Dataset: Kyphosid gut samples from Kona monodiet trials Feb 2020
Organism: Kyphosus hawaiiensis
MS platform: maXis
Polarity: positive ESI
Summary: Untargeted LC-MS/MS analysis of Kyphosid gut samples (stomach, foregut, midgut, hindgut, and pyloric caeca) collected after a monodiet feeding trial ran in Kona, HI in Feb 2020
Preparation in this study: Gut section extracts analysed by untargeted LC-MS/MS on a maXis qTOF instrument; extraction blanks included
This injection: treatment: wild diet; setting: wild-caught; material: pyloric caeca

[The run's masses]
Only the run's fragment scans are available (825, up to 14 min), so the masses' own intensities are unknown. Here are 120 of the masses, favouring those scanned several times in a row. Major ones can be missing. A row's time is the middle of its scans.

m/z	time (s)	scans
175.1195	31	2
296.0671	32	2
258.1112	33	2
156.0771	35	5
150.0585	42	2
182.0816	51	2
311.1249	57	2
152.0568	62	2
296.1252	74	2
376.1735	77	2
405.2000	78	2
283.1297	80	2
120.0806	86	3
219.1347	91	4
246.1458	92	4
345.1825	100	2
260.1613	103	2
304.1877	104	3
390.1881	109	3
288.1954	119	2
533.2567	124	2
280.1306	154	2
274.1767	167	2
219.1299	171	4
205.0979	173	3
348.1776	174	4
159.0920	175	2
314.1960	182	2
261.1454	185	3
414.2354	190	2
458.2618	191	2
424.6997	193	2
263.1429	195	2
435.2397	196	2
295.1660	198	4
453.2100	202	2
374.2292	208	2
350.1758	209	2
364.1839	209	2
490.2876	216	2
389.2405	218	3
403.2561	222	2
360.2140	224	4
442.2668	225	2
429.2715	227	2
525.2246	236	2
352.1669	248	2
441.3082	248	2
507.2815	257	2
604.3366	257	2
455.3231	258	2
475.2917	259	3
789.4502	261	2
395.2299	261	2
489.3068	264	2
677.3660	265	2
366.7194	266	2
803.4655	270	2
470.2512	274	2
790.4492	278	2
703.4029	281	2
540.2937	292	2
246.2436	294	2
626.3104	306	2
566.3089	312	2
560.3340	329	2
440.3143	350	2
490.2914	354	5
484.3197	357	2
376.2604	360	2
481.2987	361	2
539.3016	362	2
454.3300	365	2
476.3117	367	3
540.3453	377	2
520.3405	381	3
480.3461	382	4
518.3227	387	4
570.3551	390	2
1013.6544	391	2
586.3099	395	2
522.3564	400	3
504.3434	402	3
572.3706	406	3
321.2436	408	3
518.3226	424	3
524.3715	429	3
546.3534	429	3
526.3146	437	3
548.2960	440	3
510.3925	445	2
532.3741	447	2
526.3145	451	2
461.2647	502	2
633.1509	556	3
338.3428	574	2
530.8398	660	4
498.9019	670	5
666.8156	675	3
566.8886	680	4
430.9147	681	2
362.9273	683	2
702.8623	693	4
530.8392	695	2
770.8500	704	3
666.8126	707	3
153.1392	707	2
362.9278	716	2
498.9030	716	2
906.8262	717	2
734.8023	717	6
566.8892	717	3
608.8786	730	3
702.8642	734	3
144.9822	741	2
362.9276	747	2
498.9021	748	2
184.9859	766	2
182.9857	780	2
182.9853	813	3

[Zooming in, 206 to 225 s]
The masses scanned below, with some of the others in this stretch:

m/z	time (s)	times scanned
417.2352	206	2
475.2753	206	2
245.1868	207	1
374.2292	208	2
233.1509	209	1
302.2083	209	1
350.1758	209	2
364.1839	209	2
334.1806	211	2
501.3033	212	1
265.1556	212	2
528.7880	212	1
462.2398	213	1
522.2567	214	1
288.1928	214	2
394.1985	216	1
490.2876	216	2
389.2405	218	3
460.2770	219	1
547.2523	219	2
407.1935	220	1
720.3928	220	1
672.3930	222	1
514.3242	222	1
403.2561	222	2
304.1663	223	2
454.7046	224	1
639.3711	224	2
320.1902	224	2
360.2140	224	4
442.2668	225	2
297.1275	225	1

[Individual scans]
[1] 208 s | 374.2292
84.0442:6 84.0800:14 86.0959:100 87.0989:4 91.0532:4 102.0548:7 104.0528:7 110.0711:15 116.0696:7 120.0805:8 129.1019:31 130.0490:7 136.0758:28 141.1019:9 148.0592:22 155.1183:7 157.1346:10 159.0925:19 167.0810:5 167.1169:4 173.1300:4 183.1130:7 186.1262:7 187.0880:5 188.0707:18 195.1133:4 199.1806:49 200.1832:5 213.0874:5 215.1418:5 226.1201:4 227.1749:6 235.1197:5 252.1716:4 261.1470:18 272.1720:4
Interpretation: Ion C17H32N3O6+, likely [M+H]+ of C17H31N3O6; structure open. Estimated probability 0.92.
Fragment ions:
  261.1470 C16H21O3+
  227.1749 C12H23N2O2+
  215.1418 C15H19O+
  213.0874 C9H13N2O4+
  199.1806 C11H23N2O+
  195.1133 C10H15N2O2+
  188.0707 C11H10NO2+
  186.1262 C13H16N+
  183.1130 C9H15N2O2+
  167.0810 C8H11N2O2+
  155.1183 C8H15N2O+
  148.0592 C5H10NO4+
  141.1019 C7H13N2O+
  136.0758 C8H10NO+
  130.0490 C5H8NO3+
  129.1019 C6H13N2O+
  120.0805 C8H10N+
  116.0696 C5H10NO2+
  110.0711 C5H8N3+
  102.0548 C4H8NO2+
  91.0532 C7H7+
  86.0959 C5H12N+
  84.0800 C5H10N+
  84.0442 C4H6NO+

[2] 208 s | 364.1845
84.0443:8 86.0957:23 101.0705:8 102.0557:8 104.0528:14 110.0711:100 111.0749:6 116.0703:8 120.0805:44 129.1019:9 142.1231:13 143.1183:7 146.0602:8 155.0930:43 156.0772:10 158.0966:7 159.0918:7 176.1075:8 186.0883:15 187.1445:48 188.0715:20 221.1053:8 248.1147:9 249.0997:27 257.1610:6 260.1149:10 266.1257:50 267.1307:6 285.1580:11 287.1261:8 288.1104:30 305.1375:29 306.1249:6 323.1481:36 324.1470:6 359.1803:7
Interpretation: By mass alone: 158.0966 C11H12N+, 143.1183 C7H15N2O+, 142.1231 C8H16NO+, 120.0805 C8H10N+, 116.0703 C5H10NO2+, 102.0557 C4H8NO2+, 101.0705 C4H9N2O+, 86.0957 C5H12N+, 84.0443 C4H6NO+. Commonly read as 120.0805 (phenylalanine immonium), 86.0957 (leucine or isoleucine immonium), though other structures fit. Formula: undetermined. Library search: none.

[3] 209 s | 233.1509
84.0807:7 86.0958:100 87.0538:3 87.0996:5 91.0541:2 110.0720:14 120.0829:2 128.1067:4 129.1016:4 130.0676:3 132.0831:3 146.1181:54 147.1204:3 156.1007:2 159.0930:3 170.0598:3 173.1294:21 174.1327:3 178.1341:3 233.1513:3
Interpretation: Ion C10H21N2O4+, likely [M+H]+ of C10H20N2O4; structure open. Estimated probability 0.95. Likely class: Carboxylic acids and derivatives.
Candidates for C10H20N2O4 [M+H]+, with the chance of each:
  0.12 CCC(C)C(NC(=O)C(N)CO)C(=O)OC (in silico)
  0.88 none of these
Fragment ions:
  233.1513 precursor
  146.1181 C7H16NO2+ (loss of C3H5NO2)
  128.1067 C7H14NO+
  86.0958 C5H12N+
  84.0807 C5H10N+

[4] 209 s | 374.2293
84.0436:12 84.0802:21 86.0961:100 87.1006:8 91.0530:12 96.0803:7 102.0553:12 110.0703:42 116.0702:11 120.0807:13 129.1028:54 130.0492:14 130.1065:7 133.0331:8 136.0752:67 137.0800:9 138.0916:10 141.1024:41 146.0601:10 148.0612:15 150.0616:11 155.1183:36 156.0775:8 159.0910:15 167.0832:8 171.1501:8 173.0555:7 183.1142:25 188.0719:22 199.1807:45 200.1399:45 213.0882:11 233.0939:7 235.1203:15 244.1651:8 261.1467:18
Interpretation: Best ion formula, uncertain: C17H32N3O6+. A better scan would help confirm this. Estimated probability 0.70.
Candidates for C17H31N3O6 [M+H]+, with the chance of each:
  0.13 Ile-Ile-Glu, CCC(C)C(N)C(=O)NC(C(=O)NC(CCC(=O)O)C(=O)O)C(C)CC
  0.11 Leu-Leu-Glu, CC(C)CC(N)C(=O)NC(CC(C)C)C(=O)NC(CCC(=O)O)C(=O)O
  0.06 Ile-Leu-Glu, CCC(C)C(N)C(=O)NC(CC(C)C)C(=O)NC(CCC(=O)O)C(=O)O
  0.04 Leu-Ile-Glu, CCC(C)C(NC(=O)C(N)CC(C)C)C(=O)NC(CCC(=O)O)C(=O)O
  0.66 none of these
Fragment ions:
  244.1651 C11H22N3O3+
  200.1399 C9H18N3O2+
  199.1807 C11H23N2O+
  173.0555 C6H9N2O4+
  159.0910 C10H11N2+
  155.1183 C8H15N2O+
  146.0601 C9H8NO+
  141.1024 C7H13N2O+
  138.0916 C8H12NO+
  136.0752 C8H10NO+
  130.0492 C5H8NO3+
  129.1028 C6H13N2O+
  120.0807 C8H10N+
  116.0702 C5H10NO2+
  110.0703 C5H8N3+
  102.0553 C4H8NO2+
  96.0803 C6H10N+
  86.0961 C5H12N+
  84.0802 C5H10N+
  84.0436 C4H6NO+

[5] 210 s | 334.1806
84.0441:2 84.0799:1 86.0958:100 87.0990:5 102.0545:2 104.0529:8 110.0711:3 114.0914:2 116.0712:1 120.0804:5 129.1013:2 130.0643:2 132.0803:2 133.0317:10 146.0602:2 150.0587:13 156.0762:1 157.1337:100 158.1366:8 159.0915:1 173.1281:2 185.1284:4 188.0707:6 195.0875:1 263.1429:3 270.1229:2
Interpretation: Ion C14H28N3O4S+, likely [M+H]+ of C14H27N3O4S; structure open. Estimated probability 0.98.
Fragment ions:
  185.1284 C9H17N2O2+
  157.1337 C8H17N2O+
  150.0587 C5H12NO2S+
  133.0317 C5H9O2S+
  120.0804 C8H10N+
  104.0529 C4H10NS+
  86.0958 C5H12N+

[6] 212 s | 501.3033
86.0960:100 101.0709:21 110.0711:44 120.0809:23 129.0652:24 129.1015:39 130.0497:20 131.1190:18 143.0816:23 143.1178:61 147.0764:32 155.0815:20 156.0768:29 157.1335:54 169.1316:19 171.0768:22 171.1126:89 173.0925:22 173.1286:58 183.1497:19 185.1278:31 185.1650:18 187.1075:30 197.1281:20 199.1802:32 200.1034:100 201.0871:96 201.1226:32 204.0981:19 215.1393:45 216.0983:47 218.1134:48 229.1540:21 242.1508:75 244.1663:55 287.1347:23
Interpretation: By mass alone: 157.1335 C8H17N2O+, 143.1178 C7H15N2O+, 130.0497 C5H8NO3+, 129.0652 C5H9N2O2+, 120.0809 C8H10N+, 101.0709 C4H9N2O+, 86.0960 C5H12N+. Commonly read as 120.0809 (phenylalanine immonium), 86.0960 (leucine or isoleucine immonium), though other structures fit. Formula: undetermined. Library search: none.

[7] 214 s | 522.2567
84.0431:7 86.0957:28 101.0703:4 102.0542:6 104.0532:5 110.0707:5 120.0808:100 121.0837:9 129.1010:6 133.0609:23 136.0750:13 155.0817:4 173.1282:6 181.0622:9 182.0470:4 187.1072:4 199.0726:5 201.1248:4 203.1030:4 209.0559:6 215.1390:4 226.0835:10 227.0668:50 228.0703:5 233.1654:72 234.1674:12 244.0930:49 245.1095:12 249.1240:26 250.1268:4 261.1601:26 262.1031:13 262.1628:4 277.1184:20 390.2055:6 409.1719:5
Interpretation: By mass alone: 120.0808 C8H10N+, 102.0542 C4H8NO2+, 86.0957 C5H12N+. Commonly read as 120.0808 (phenylalanine immonium), 86.0957 (leucine or isoleucine immonium), though other structures fit. Formula: undetermined. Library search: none.

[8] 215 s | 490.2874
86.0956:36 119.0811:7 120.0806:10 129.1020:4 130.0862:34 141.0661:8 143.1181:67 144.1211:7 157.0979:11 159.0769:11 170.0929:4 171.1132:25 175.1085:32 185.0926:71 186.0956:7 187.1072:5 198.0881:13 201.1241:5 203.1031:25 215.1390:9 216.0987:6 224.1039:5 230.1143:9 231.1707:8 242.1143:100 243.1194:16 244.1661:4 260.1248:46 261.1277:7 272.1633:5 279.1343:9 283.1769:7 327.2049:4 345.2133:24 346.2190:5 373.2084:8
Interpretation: Ion C21H40N5O8+, likely [M+H]+ of C21H39N5O8; structure open. Estimated probability 0.96. Likely class: Polypeptides.
Fragment ions:
  373.2084 C16H29N4O6+
  345.2133 C15H29N4O5+
  327.2049 C20H27N2O2+
  231.1707 C11H23N2O3+
  215.1390 C10H19N2O3+
  203.1031 C8H15N2O4+
  201.1241 C9H17N2O3+
  198.0881 C10H14O4+•
  187.1072 C8H15N2O3+
  185.0926 C8H13N2O3+
  171.1132 C8H15N2O2+
  170.0929 C7H12N3O2+
  159.0769 C6H11N2O3+
  143.1181 C7H15N2O+
  141.0661 C6H9N2O2+
  130.0862 C6H12NO2+
  129.1020 C6H13N2O+
  120.0806 C8H10N+
  119.0811 C4H11N2O2+
  86.0956 C5H12N+

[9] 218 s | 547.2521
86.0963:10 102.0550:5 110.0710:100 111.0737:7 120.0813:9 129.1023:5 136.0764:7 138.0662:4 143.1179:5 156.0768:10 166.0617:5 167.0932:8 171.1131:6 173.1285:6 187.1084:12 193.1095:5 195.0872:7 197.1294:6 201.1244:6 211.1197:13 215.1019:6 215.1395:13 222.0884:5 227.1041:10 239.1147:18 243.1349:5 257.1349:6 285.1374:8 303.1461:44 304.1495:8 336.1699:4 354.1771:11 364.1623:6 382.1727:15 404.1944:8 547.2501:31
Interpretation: Ion C25H35N6O8+, likely [M+H]+ of C25H34N6O8; structure open. Estimated probability 0.97. Likely class: Polypeptides.
Fragment ions:
  547.2501 precursor
  354.1771 C15H24N5O5+
  336.1699 C20H22N3O2+
  285.1374 C20H17N2+
  243.1349 C12H15N6+
  227.1041 C11H11N6+
  215.1395 C10H19N2O3+
  215.1019 C9H15N2O4+
  195.0872 C8H11N4O2+
  187.1084 C8H15N2O3+
  173.1285 C8H17N2O2+
  171.1131 C8H15N2O2+
  167.0932 C7H11N4O+
  156.0768 C6H10N3O2+
  143.1179 C7H15N2O+
  138.0662 C6H8N3O+
  129.1023 C6H13N2O+
  120.0813 C8H10N+
  110.0710 C5H8N3+
  102.0550 C4H8NO2+
  86.0963 C5H12N+

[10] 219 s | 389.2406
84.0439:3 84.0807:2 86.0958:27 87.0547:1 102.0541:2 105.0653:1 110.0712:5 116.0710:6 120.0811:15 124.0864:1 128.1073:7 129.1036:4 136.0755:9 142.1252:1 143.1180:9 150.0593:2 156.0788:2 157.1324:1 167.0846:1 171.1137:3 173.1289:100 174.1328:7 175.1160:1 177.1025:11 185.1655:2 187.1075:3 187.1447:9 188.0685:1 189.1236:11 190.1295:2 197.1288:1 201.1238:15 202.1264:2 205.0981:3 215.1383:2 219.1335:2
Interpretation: Ion C17H33N4O6+, likely [M+H]+ of C17H32N4O6; structure open. Estimated probability 0.89. Likely class: Polypeptides.
Candidates for C17H32N4O6 [M+H]+, with the chance of each:
  0.12 CC(C)CC(NC(=O)C(N)CO)C(=O)NC(CC(C)C)C(=O)NCC(=O)O (in silico)
  0.03 CCC(C)C(NC(=O)C(N)CO)C(=O)NC(CC(C)C)C(=O)NCC(=O)O (in silico)
  0.85 none of these
Fragment ions:
  201.1238 C9H17N2O3+
  189.1236 C8H17N2O3+
  187.1447 C9H19N2O2+
  177.1025 C10H13N2O+
  173.1289 C8H17N2O2+
  143.1180 C7H15N2O+
  136.0755 C8H10NO+
  128.1073 C7H14NO+
  120.0811 C8H10N+
  116.0710 C5H10NO2+
  110.0712 C5H8N3+
  86.0958 C5H12N+

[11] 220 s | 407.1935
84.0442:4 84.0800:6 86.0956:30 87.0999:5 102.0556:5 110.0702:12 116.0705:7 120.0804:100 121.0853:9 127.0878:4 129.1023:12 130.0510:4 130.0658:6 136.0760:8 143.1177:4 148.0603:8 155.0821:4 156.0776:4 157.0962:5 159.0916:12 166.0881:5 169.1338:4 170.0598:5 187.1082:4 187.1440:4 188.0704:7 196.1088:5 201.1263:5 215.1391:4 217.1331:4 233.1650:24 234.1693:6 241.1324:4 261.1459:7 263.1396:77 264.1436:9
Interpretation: Ion C19H27N4O6+, likely [M+H]+ of C19H26N4O6; structure open. Estimated probability 0.97.
Candidates for C19H26N4O6 [M+H]+, with the chance of each:
  0.10 NCC(=O)NC(CO)C(=O)N1CCCC1C(=O)NC(Cc1ccccc1)C(=O)O (in silico)
  0.90 none of these
Fragment ions:
  263.1396 C14H19N2O3+
  233.1650 C14H21N2O+
  217.1331 C13H17N2O+
  215.1391 C10H19N2O3+
  201.1263 C14H17O+
  188.0704 C11H10NO2+
  187.1440 C9H19N2O2+
  170.0598 C11H8NO+
  169.1338 C9H17N2O+
  159.0916 C10H11N2+
  157.0962 C7H13N2O2+
  155.0821 C7H11N2O2+
  148.0603 C5H10NO4+
  136.0760 C8H10NO+
  130.0658 C9H8N+
  129.1023 C6H13N2O+
  120.0804 C8H10N+
  116.0705 C5H10NO2+
  110.0702 C5H8N3+
  102.0556 C4H8NO2+
  86.0956 C5H12N+
  84.0800 C5H10N+
  84.0442 C4H6NO+

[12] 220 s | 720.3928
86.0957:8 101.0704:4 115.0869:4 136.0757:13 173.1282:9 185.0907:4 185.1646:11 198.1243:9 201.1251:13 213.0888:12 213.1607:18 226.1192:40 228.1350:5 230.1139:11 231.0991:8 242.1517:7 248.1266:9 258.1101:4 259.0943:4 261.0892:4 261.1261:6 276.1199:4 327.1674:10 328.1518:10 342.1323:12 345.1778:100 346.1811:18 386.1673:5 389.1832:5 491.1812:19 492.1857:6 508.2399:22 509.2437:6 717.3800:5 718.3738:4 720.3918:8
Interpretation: By mass alone: 136.0757 C8H10NO+, 86.0957 C5H12N+. Formula: undetermined. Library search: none.

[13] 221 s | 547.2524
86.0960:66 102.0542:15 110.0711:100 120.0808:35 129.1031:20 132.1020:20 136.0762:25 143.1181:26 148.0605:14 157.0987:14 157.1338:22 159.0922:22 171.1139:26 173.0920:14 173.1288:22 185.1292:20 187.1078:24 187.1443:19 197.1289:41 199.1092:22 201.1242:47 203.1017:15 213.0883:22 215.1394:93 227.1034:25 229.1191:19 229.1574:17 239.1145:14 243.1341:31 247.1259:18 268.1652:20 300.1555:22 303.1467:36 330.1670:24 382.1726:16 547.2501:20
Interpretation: Ion C25H35N6O8+, likely [M+H]+ of C25H34N6O8; structure open. Estimated probability 0.91. Likely class: Polypeptides. A better scan would help confirm this.
Fragment ions:
  547.2501 precursor
  300.1555 C13H22N3O5+
  268.1652 C13H22N3O3+
  229.1574 C16H21O+
  215.1394 C10H19N2O3+
  213.0883 C10H9N6+
  203.1017 C8H15N2O4+
  199.1092 C12H13N3+•
  197.1289 C10H17N2O2+
  187.1443 C9H19N2O2+
  187.1078 C8H15N2O3+
  185.1292 C9H17N2O2+
  173.1288 C8H17N2O2+
  173.0920 C7H13N2O3+
  159.0922 C10H11N2+
  157.1338 C8H17N2O+
  143.1181 C7H15N2O+
  136.0762 C8H10NO+
  132.1020 C6H14NO2+
  120.0808 C8H10N+
  110.0711 C5H8N3+
  102.0542 C4H8NO2+
  86.0960 C5H12N+

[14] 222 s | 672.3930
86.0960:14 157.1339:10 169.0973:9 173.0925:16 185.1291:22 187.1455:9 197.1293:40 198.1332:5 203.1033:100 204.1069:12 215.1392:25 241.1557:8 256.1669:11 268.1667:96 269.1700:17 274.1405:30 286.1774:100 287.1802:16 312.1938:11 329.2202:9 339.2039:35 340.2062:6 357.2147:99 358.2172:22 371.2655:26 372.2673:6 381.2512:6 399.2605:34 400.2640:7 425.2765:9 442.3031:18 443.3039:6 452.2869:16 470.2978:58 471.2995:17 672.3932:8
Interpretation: Ion C30H54N7O10+, likely [M+H]+ of C30H53N7O10; structure open. Estimated probability 0.98. Likely class: Polypeptides.
Fragment ions:
  672.3932 precursor
  399.2605 C19H35N4O5+
  371.2655 C18H35N4O4+
  286.1774 C14H20N7+
  215.1392 C10H19N2O3+
  185.1291 C9H17N2O2+
  173.0925 C7H13N2O3+
  169.0973 C8H13N2O2+
  157.1339 C8H17N2O+
  86.0960 C5H12N+

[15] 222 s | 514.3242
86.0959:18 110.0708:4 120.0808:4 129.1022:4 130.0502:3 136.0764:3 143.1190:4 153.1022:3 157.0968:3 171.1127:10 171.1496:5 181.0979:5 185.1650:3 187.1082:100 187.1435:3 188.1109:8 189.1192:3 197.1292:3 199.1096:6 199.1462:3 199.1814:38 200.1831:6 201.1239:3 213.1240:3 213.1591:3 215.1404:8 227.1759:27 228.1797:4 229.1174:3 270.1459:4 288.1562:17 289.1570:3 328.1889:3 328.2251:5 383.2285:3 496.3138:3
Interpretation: Ion C24H44N5O7+, likely [M+H]+ of C24H43N5O7; structure open. Estimated probability 0.96. Likely class: Polypeptides.
Fragment ions:
  328.2251 C21H30NO2+
  227.1759 C12H23N2O2+
  187.1082 C8H15N2O3+
  171.1496 C9H19N2O+
  171.1127 C8H15N2O2+
  129.1022 C6H13N2O+
  86.0959 C5H12N+

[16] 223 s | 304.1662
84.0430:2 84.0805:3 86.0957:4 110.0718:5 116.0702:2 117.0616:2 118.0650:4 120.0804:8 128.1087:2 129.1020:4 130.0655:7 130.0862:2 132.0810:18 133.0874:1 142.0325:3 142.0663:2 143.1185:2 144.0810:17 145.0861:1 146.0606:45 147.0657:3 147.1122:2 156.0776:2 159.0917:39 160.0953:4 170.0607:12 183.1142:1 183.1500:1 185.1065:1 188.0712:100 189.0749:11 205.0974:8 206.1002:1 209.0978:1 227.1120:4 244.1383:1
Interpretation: Tentatively Val-trp, CC(C)C(N)C(=O)NC(Cc1c[nH]c2ccccc12)C(=O)O or a related isomer (C16H21N3O3, [M+H]+). Estimated probability 0.62. Likely class: Carboxylic acids and derivatives.
Fragment ions:
  205.0974 C11H13N2O2+ (loss of C5H9NO)
  188.0712 C11H10NO2+
  159.0917 C10H11N2+
  146.0606 C9H8NO+
  144.0810 C10H10N+
  132.0810 C9H10N+
  130.0655 C9H8N+
  120.0804 C8H10N+
  118.0650 C8H8N+
  110.0718 C5H8N3+
  86.0957 C5H12N+

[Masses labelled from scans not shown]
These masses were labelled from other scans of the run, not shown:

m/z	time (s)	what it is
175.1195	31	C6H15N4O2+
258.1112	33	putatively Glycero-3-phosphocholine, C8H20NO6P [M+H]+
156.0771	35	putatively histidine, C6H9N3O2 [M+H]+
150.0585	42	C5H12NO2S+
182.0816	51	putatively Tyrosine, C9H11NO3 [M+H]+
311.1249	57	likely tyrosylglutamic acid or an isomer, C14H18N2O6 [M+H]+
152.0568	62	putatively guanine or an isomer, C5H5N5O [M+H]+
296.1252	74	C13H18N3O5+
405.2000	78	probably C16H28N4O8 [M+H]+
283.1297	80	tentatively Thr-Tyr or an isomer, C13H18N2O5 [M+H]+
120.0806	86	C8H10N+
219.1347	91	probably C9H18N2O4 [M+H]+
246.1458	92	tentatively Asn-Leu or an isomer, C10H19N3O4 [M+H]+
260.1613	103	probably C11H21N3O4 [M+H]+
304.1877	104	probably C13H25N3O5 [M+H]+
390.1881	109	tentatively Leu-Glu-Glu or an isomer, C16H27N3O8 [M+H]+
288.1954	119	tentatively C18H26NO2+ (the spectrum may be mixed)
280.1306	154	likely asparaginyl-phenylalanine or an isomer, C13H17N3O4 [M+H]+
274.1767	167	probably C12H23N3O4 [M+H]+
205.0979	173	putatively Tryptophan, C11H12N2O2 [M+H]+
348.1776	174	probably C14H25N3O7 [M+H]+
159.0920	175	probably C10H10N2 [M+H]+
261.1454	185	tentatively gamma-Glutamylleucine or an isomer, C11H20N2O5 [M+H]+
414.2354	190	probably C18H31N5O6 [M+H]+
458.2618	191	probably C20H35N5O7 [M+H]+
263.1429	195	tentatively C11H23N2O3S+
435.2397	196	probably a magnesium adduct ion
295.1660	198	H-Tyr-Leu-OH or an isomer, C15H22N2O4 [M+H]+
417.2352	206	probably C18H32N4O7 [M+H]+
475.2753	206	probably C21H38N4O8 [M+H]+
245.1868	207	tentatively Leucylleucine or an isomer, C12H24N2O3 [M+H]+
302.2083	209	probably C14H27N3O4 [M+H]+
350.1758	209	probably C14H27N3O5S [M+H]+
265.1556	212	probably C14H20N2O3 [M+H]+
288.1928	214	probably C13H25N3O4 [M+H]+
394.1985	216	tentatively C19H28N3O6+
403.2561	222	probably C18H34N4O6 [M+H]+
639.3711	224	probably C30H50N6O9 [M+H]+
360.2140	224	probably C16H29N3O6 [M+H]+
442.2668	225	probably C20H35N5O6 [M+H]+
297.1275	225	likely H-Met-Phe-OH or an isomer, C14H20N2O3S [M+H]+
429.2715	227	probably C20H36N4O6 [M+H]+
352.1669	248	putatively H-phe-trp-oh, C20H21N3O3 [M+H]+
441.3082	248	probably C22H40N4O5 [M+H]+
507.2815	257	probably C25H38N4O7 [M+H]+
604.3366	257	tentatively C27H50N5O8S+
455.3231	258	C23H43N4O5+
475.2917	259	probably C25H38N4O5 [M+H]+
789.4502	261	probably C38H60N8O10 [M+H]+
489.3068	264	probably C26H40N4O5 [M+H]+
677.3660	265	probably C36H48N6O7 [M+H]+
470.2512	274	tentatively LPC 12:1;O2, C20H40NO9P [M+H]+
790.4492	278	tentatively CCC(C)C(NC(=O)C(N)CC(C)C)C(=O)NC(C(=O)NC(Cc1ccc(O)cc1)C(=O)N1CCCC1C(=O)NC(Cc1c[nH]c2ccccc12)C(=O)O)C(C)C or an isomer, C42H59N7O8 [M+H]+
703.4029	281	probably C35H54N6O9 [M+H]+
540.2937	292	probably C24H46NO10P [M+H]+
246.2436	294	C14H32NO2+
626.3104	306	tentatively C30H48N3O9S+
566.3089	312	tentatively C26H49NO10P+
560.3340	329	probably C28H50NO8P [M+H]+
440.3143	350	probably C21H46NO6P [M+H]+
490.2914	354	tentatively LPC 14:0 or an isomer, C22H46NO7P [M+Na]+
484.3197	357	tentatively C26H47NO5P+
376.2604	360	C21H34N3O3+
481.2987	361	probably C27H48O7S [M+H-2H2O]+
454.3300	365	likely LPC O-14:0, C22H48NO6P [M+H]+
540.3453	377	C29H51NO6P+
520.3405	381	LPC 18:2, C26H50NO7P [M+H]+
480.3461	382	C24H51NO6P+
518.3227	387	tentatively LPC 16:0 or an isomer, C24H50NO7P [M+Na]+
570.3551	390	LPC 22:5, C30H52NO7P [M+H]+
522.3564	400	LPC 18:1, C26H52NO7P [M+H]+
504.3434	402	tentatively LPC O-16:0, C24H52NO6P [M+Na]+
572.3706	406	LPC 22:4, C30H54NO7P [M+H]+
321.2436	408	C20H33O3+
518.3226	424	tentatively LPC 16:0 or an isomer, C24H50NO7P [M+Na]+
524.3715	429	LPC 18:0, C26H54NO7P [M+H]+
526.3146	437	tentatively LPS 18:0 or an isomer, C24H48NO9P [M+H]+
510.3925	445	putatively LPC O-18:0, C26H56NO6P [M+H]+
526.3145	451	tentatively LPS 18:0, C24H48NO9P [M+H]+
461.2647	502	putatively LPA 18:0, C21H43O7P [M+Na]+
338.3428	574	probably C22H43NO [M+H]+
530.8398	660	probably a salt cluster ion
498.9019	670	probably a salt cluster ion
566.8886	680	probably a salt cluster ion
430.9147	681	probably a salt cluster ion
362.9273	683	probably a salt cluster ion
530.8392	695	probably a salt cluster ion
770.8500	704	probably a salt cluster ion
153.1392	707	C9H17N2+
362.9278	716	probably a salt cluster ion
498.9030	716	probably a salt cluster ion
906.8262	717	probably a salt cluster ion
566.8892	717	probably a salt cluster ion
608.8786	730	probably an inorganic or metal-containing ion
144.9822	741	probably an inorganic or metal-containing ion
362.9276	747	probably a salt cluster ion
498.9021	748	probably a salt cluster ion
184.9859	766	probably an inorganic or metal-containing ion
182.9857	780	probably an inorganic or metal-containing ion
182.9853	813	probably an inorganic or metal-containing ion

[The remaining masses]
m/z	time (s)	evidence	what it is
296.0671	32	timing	probably [M+K]+ of the molecule that gives 258.1112 (putatively Glycero-3-phosphocholine)
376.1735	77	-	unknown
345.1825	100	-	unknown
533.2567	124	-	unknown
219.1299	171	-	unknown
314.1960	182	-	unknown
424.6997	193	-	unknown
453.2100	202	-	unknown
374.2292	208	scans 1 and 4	probably C17H31N3O6 [M+H]+
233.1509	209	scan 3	probably C10H20N2O4 [M+H]+
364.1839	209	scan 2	unknown
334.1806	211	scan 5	probably C14H27N3O4S [M+H]+
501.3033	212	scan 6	unknown
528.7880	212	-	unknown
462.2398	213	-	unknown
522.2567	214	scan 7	unknown
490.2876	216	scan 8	probably C21H39N5O8 [M+H]+
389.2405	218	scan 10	probably C17H32N4O6 [M+H]+
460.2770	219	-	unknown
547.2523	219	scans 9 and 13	probably C25H34N6O8 [M+H]+
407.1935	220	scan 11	probably C19H26N4O6 [M+H]+
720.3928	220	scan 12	unknown
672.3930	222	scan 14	probably C30H53N7O10 [M+H]+
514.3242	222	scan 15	probably C24H43N5O7 [M+H]+
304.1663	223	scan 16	tentatively Val-trp or an isomer, C16H21N3O3 [M+H]+
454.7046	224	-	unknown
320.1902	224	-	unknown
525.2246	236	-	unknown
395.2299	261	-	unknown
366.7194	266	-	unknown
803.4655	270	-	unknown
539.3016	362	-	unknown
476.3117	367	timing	probably [M+Na]+ of the molecule that gives 454.3300 (likely LPC O-14:0)
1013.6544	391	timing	probably [2M+Na]+ of the molecule that gives 518.3227 (tentatively LPC 16:0 or an isomer)
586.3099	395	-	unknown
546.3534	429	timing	probably [M+Na]+ of the molecule that gives 524.3715 (LPC 18:0)
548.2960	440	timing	probably [M+Na]+ of the molecule that gives 526.3146 (tentatively LPS 18:0 or an isomer)
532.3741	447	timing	probably [M+Na]+ of the molecule that gives 510.3925 (putatively LPC O-18:0)
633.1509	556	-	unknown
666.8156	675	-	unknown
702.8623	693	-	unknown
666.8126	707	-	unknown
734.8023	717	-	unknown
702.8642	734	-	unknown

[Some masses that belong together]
- At 33 s, 2 masses probably come from one molecule, putatively Glycero-3-phosphocholine (C8H20NO6P): 258.1112 [M+H]+ and 296.0671 [M+K]+.
- At 365 s, 2 masses probably come from one molecule, likely LPC O-14:0 (C22H48NO6P): 454.3300 [M+H]+ and 476.3117 [M+Na]+.
- At 387 s, 2 masses probably come from one molecule, tentatively LPC 16:0 or an isomer (C24H50NO7P): 518.3227 [M+Na]+ and 1013.6544 [2M+Na]+.
- At 429 s, 2 masses probably come from one molecule, LPC 18:0 (C26H54NO7P): 524.3715 [M+H]+ and 546.3534 [M+Na]+.
- At 437 s, 2 masses probably come from one molecule, tentatively LPS 18:0 or an isomer (C24H48NO9P): 526.3146 [M+H]+ and 548.2960 [M+Na]+.
- At 445 s, 2 masses probably come from one molecule, putatively LPC O-18:0 (C26H56NO6P): 510.3925 [M+H]+ and 532.3741 [M+Na]+.